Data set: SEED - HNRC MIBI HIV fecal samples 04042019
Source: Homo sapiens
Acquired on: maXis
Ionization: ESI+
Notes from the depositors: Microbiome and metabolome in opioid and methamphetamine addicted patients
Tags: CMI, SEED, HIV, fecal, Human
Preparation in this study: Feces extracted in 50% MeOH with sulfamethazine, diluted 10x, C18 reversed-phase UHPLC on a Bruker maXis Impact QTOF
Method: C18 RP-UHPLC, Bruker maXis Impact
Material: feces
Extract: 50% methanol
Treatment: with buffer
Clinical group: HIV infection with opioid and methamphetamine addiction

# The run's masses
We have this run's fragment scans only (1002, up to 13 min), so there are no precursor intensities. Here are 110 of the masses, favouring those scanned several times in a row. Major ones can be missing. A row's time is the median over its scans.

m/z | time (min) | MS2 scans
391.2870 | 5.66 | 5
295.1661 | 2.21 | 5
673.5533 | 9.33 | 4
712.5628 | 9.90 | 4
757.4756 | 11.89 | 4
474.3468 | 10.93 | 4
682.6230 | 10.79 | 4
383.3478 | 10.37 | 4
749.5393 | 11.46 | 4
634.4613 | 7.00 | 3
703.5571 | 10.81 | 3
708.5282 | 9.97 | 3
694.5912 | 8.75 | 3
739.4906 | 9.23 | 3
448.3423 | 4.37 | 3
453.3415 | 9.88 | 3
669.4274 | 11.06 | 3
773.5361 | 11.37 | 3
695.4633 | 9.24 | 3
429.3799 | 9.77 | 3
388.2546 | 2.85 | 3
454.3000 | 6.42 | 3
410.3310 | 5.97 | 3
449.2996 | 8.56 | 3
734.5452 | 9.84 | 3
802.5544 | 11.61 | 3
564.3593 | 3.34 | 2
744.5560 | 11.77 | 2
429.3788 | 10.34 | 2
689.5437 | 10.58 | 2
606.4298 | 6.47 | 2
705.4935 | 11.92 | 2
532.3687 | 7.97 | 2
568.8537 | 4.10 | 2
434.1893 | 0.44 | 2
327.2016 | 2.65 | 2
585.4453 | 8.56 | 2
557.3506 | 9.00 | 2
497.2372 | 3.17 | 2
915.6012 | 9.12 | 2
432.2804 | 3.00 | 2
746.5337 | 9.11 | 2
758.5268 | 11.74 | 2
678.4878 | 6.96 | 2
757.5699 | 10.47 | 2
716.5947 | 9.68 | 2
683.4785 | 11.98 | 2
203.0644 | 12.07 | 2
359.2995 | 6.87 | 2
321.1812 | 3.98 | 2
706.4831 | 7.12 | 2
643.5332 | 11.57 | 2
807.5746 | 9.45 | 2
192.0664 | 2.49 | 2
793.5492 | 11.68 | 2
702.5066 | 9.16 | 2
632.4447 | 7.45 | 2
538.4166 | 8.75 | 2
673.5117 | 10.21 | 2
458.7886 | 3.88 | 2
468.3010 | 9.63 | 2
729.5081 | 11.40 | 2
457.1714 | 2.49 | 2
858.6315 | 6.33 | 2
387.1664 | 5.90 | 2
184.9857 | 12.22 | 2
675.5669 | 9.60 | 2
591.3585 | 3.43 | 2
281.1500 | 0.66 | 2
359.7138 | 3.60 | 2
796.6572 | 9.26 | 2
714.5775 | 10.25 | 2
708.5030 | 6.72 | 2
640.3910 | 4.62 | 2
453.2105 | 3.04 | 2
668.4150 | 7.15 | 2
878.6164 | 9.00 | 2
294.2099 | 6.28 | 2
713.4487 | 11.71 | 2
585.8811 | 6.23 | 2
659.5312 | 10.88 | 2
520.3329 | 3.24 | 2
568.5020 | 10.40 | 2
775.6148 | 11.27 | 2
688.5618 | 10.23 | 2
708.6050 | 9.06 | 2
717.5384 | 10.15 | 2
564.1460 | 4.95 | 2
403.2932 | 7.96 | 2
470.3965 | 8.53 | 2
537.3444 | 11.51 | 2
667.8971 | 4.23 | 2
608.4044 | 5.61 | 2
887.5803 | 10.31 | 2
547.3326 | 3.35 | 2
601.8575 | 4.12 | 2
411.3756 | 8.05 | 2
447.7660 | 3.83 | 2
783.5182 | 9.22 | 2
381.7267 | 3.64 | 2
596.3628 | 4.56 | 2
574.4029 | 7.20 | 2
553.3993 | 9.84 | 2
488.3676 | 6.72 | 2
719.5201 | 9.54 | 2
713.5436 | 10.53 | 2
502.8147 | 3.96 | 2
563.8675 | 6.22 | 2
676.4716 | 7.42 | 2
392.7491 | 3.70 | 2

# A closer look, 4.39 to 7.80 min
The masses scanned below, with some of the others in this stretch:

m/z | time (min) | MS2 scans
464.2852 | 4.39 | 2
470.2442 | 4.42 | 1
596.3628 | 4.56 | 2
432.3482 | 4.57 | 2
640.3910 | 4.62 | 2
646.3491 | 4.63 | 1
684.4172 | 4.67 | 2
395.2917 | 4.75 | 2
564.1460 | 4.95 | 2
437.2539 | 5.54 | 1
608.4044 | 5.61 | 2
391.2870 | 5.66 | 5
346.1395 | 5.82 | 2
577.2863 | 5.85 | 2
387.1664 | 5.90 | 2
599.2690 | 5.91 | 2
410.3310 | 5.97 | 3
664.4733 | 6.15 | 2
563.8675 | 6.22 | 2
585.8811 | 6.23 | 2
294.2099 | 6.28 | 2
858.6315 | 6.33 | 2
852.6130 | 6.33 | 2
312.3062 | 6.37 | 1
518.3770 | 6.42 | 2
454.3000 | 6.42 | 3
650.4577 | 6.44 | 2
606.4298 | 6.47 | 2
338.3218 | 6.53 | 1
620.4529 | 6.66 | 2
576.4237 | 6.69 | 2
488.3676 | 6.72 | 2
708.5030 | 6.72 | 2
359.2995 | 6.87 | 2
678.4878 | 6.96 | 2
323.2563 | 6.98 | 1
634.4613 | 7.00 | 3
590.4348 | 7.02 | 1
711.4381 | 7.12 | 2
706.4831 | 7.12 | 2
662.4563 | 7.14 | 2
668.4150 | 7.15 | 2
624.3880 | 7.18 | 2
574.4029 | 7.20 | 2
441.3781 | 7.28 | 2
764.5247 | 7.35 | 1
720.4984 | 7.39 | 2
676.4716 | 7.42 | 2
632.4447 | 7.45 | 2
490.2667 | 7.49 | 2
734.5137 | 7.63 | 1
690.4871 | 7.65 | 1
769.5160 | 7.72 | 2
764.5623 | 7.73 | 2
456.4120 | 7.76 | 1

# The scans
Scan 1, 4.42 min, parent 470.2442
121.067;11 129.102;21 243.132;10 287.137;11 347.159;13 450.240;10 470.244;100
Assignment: Ion formula probably C20H40NO9S+. This ion alone may not settle the call.

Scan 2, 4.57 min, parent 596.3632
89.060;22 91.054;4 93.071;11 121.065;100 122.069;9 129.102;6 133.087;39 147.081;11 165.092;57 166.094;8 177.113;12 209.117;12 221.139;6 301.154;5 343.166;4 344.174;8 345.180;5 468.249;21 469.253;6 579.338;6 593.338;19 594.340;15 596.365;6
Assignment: Ion formula C28H54NO12+; adduct and structure open. Confidence 0.99. Class: Phenol ethers.
Annotated peaks:
- 596.365 precursor
- 579.338 C28H51O12+ (NH3 lost)
- 468.249 C20H38NO11+
- 221.139 C10H21O5+
- 209.117 C12H17O3+
- 177.113 C8H17O4+
- 165.092 C10H13O2+
- 147.081 C10H11O+
- 133.087 C6H13O3+
- 121.065 C8H9O+
- 93.071 C7H9+
- 91.054 C7H7+
- 89.060 C4H9O2+

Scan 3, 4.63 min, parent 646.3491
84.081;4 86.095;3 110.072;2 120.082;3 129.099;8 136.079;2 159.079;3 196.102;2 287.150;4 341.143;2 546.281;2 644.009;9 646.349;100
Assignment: Small ions: 120.082 C8H10N+, 84.081 C5H10N+.

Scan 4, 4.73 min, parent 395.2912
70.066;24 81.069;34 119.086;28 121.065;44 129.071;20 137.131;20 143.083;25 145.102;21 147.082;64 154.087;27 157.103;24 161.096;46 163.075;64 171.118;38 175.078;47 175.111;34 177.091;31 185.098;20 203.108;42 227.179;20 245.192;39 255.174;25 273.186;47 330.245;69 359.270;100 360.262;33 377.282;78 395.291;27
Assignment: Ion formula probably C22H39N2O4+. Confidence 0.54.
Annotated peaks:
- 395.291 precursor
- 377.282 C22H37N2O3+ (H2O lost)
- 359.270 C22H35N2O2+ (2 H2O lost)
- 330.245 C21H32NO2+
- 245.192 C17H25O+
- 203.108 C13H15O2+
- 185.098 C13H13O+
- 177.091 C11H13O2+
- 175.111 C12H15O+
- 171.118 C13H15+
- 163.075 C10H11O2+
- 161.096 C11H13O+
- 157.103 C12H13+
- 154.087 C8H12NO2+
- 147.082 C10H11O+
- 145.102 C11H13+
- 143.083 C6H11N2O2+
- 129.071 C10H9+
- 121.065 C8H9O+
- 119.086 C9H11+
- 81.069 C6H9+
- 70.066 C4H8N+

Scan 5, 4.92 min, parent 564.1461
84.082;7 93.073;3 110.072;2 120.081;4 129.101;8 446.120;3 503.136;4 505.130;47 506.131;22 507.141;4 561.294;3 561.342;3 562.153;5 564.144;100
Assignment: Small ions: 120.081 C8H10N+, 84.082 C5H10N+.

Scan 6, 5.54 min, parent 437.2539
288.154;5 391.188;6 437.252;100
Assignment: Ion formula probably C22H38NaO7+. This ion alone may not settle the call.

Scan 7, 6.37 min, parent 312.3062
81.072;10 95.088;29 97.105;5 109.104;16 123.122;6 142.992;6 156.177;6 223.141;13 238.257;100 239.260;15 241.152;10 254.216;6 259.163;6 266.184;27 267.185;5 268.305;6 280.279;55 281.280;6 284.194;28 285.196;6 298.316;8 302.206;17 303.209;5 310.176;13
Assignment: Precursor loses CH4O to 280.279. Small ions: 81.072 C6H9+.

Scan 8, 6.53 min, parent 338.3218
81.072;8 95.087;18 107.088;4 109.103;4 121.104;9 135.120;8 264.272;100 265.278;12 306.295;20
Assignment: Precursor loses CH4O to 306.295. Small ions: 95.087 C7H11+, 81.072 C6H9+.

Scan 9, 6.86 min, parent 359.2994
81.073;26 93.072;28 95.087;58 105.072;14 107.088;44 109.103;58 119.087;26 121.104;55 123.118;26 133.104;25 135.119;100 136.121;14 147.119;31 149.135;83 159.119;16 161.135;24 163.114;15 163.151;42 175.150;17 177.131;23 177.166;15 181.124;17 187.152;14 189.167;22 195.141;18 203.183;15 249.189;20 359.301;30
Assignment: Small ions: 123.118 C9H15+, 119.087 C9H11+, 93.072 C7H9+.

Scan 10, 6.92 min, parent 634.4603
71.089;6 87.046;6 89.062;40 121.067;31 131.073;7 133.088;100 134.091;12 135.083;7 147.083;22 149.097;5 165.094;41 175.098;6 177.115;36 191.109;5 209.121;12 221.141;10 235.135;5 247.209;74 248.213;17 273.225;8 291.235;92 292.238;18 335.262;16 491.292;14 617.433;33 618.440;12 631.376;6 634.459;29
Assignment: Ion formula C33H64NO10+; adduct and structure open. Confidence 1.00. Class: Phenol ethers.
Annotated peaks:
- 634.459 precursor
- 617.433 C33H61O10+ (NH3 lost)
- 291.235 C19H31O2+
- 235.135 C14H19O3+
- 221.141 C10H21O5+
- 175.098 C8H15O4+
- 149.097 C10H13O+

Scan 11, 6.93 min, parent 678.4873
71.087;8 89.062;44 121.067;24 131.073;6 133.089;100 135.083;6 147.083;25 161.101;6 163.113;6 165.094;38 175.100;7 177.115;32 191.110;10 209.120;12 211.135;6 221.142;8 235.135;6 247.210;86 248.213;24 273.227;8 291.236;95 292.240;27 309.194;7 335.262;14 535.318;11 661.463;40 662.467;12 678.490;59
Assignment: Precursor loses NH3 to 661.463. Small ions: 71.087 C5H11+.

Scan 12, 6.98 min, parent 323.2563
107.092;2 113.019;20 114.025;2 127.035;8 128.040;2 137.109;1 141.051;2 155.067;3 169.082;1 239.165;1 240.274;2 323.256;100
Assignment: Ion formula probably C18H36NaO3+. This scan alone may not settle the call.

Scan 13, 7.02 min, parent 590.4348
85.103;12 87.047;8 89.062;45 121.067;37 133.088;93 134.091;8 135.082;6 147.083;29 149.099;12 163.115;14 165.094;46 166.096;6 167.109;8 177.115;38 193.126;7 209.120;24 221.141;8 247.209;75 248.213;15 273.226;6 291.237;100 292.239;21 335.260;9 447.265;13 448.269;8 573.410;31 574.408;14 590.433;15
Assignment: Precursor loses NH3 to 573.410. Small ions: 135.082 C9H11O+.

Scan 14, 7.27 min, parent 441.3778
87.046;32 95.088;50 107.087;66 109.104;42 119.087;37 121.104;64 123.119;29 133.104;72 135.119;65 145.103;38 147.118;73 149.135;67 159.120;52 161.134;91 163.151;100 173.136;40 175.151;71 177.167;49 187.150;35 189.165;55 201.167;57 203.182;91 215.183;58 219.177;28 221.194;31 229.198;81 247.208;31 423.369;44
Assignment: Ion formula C30H49O2+; adduct and structure open. This scan alone may not settle the call. Some main peaks are unassigned, so the spectrum may be mixed.

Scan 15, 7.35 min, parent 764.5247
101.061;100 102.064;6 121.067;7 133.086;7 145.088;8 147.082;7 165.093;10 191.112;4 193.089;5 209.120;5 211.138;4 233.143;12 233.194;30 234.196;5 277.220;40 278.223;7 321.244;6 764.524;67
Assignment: C39H74NO13+; most likely C39H70O13 as [M+NH4]+. No structure assigned. Confidence 0.98.
Annotated peaks:
- 764.524 precursor
- 321.244 C20H33O3+
- 147.082 C10H11O+
- 133.086 C6H13O3+
- 101.061 C5H9O2+
Possible structures for C39H70O13 [M+NH4]+ (probability):
- CCCCCCCCc1ccc(OCCOCCOCCOCCOCCOCCOCCOCCOCCOCCOCCOC(=O)CC)cc1 (in silico): 0.08
- CCCCCCCCc1ccc(OCCOCCOCCOCCOCCOCCOCCOCCOCCOCCOCCC(=O)OCC)cc1: 0.08
- CCC(=O)OCCOCCOCCOCCOCCOCCOCCOCCOCCOCCOCCOc1ccc(C(C)(C)CC(C)(C)C)cc1 (in silico): 0.05
- other: 0.79

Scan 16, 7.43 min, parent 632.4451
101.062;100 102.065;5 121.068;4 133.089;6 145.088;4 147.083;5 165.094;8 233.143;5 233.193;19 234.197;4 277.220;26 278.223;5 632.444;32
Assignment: C33H62NO10+; most likely C33H58O10 as [M+NH4]+. No structure assigned. Confidence 0.99.
Annotated peaks:
- 632.444 precursor
- 277.220 C18H29O2+
- 101.062 C5H9O2+
Possible structures for C33H58O10 [M+NH4]+ (probability):
- CCC(=O)OCCOCCOCCOCCOCCOCCOCCOCCOc1ccc(C(C)(C)CC(C)(C)C)cc1 (in silico): 0.08
- CCCCCCCCc1ccc(OCCOCCOCCOCCOCCOCCOCCOCCC(=O)OCC)cc1: 0.03
- other: 0.89

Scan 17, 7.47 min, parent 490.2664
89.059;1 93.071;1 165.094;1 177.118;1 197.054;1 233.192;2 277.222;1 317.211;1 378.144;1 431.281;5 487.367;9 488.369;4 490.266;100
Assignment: Small ions: 93.071 C7H9+, 89.059 C4H9O2+.

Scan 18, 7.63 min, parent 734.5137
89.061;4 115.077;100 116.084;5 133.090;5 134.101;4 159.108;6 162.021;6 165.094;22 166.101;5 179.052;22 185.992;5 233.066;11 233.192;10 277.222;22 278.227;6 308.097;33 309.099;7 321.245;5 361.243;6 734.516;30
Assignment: Ion formula probably C38H72NO12+. This scan alone may not settle the call. Confidence 0.77.
Annotated peaks:
- 734.516 precursor
- 321.245 C20H33O3+
- 308.097 C11H18NO9+
- 233.192 C16H25O+
- 233.066 C9H13O7+
- 115.077 C6H11O2+
- 89.061 C4H9O2+

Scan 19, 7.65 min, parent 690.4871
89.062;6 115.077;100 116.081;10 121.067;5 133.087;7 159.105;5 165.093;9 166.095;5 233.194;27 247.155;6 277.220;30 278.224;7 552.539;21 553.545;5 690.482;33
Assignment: Ion formula probably C36H68NO11+. This scan alone may not settle the call. Some main peaks are unassigned, so the spectrum may be mixed.

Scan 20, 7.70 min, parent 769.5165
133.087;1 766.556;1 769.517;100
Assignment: Ion formula probably C40H74NaO12+. This ion alone may not settle the call.

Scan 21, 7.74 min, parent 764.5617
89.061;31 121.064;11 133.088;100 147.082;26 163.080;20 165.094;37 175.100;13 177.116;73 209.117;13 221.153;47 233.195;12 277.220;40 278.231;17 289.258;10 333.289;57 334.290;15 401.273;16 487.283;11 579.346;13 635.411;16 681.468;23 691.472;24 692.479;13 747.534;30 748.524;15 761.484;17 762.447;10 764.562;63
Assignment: Precursor loses NH3 to 747.534. Small ions: 89.061 C4H9O2+.

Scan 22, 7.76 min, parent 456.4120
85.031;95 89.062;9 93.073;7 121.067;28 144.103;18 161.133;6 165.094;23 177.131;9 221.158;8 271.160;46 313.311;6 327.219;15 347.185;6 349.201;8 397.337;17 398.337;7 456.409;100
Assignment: Precursor loses C3H9N to 397.337. Small ions: 161.133 C12H17+.

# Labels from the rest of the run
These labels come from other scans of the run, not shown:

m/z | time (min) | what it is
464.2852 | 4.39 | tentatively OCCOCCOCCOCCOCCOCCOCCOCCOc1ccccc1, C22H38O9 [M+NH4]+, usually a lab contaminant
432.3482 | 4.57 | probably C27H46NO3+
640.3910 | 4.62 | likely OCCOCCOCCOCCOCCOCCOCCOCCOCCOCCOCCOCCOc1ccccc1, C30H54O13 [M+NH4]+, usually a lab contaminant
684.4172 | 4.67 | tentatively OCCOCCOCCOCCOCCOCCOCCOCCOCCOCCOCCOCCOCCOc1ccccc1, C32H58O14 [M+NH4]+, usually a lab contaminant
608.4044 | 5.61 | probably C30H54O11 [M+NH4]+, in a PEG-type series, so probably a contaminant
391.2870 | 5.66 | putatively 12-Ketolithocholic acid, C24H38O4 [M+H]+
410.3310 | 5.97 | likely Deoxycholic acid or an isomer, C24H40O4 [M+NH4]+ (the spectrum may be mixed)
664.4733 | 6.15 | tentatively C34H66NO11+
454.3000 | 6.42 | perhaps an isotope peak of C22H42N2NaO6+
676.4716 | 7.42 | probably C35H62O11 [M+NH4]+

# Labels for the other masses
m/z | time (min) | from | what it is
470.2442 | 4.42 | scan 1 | tentatively C20H40NO9S+
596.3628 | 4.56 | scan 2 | C28H54NO12+, in a PEG-type series, so probably a contaminant
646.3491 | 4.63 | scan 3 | unassigned
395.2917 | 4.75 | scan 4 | tentatively C22H39N2O4+
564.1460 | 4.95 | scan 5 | unassigned
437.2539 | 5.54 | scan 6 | tentatively C22H38NaO7+
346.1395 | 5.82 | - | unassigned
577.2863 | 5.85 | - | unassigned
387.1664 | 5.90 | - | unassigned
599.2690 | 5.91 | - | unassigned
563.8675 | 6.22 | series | probably an ethoxylated polymer, in a series with steps of C2H4O
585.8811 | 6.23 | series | probably an ethoxylated polymer, in a series with steps of C2H4O
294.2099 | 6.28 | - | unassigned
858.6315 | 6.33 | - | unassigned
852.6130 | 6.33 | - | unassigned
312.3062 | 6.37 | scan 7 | unassigned
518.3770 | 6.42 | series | probably an ethoxylated polymer, in a series with steps of C2H4O
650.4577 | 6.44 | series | probably an ethoxylated polymer, in a series with steps of C2H4O
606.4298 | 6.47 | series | probably an ethoxylated polymer, in a series with steps of C2H4O
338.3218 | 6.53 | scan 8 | unassigned
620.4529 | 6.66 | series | probably an ethoxylated polymer, in a series with steps of C2H4O
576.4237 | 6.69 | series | probably an ethoxylated polymer, in a series with steps of C2H4O
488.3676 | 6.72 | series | probably an ethoxylated polymer, in a series with steps of C2H4O
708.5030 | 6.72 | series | probably an ethoxylated polymer, in a series with steps of C2H4O
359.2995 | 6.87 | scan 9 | unassigned
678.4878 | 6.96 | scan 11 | unassigned
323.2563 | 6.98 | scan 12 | tentatively C18H36NaO3+
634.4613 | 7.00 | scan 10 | C33H64NO10+
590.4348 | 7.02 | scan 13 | unassigned
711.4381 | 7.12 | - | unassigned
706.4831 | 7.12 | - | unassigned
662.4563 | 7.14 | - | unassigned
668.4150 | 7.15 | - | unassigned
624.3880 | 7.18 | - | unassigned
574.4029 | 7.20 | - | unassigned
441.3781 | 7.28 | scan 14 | probably C30H49O2+ (the spectrum may be mixed)
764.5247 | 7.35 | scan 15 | probably C39H70O13 [M+NH4]+
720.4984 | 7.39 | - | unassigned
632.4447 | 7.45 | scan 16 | probably C33H58O10 [M+NH4]+
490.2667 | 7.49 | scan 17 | unassigned
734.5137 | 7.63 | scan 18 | tentatively C38H72NO12+
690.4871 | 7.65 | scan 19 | tentatively C36H68NO11+ (the spectrum may be mixed)
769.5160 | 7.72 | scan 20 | tentatively C40H74NaO12+
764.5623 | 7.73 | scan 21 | unassigned
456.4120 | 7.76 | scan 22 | unassigned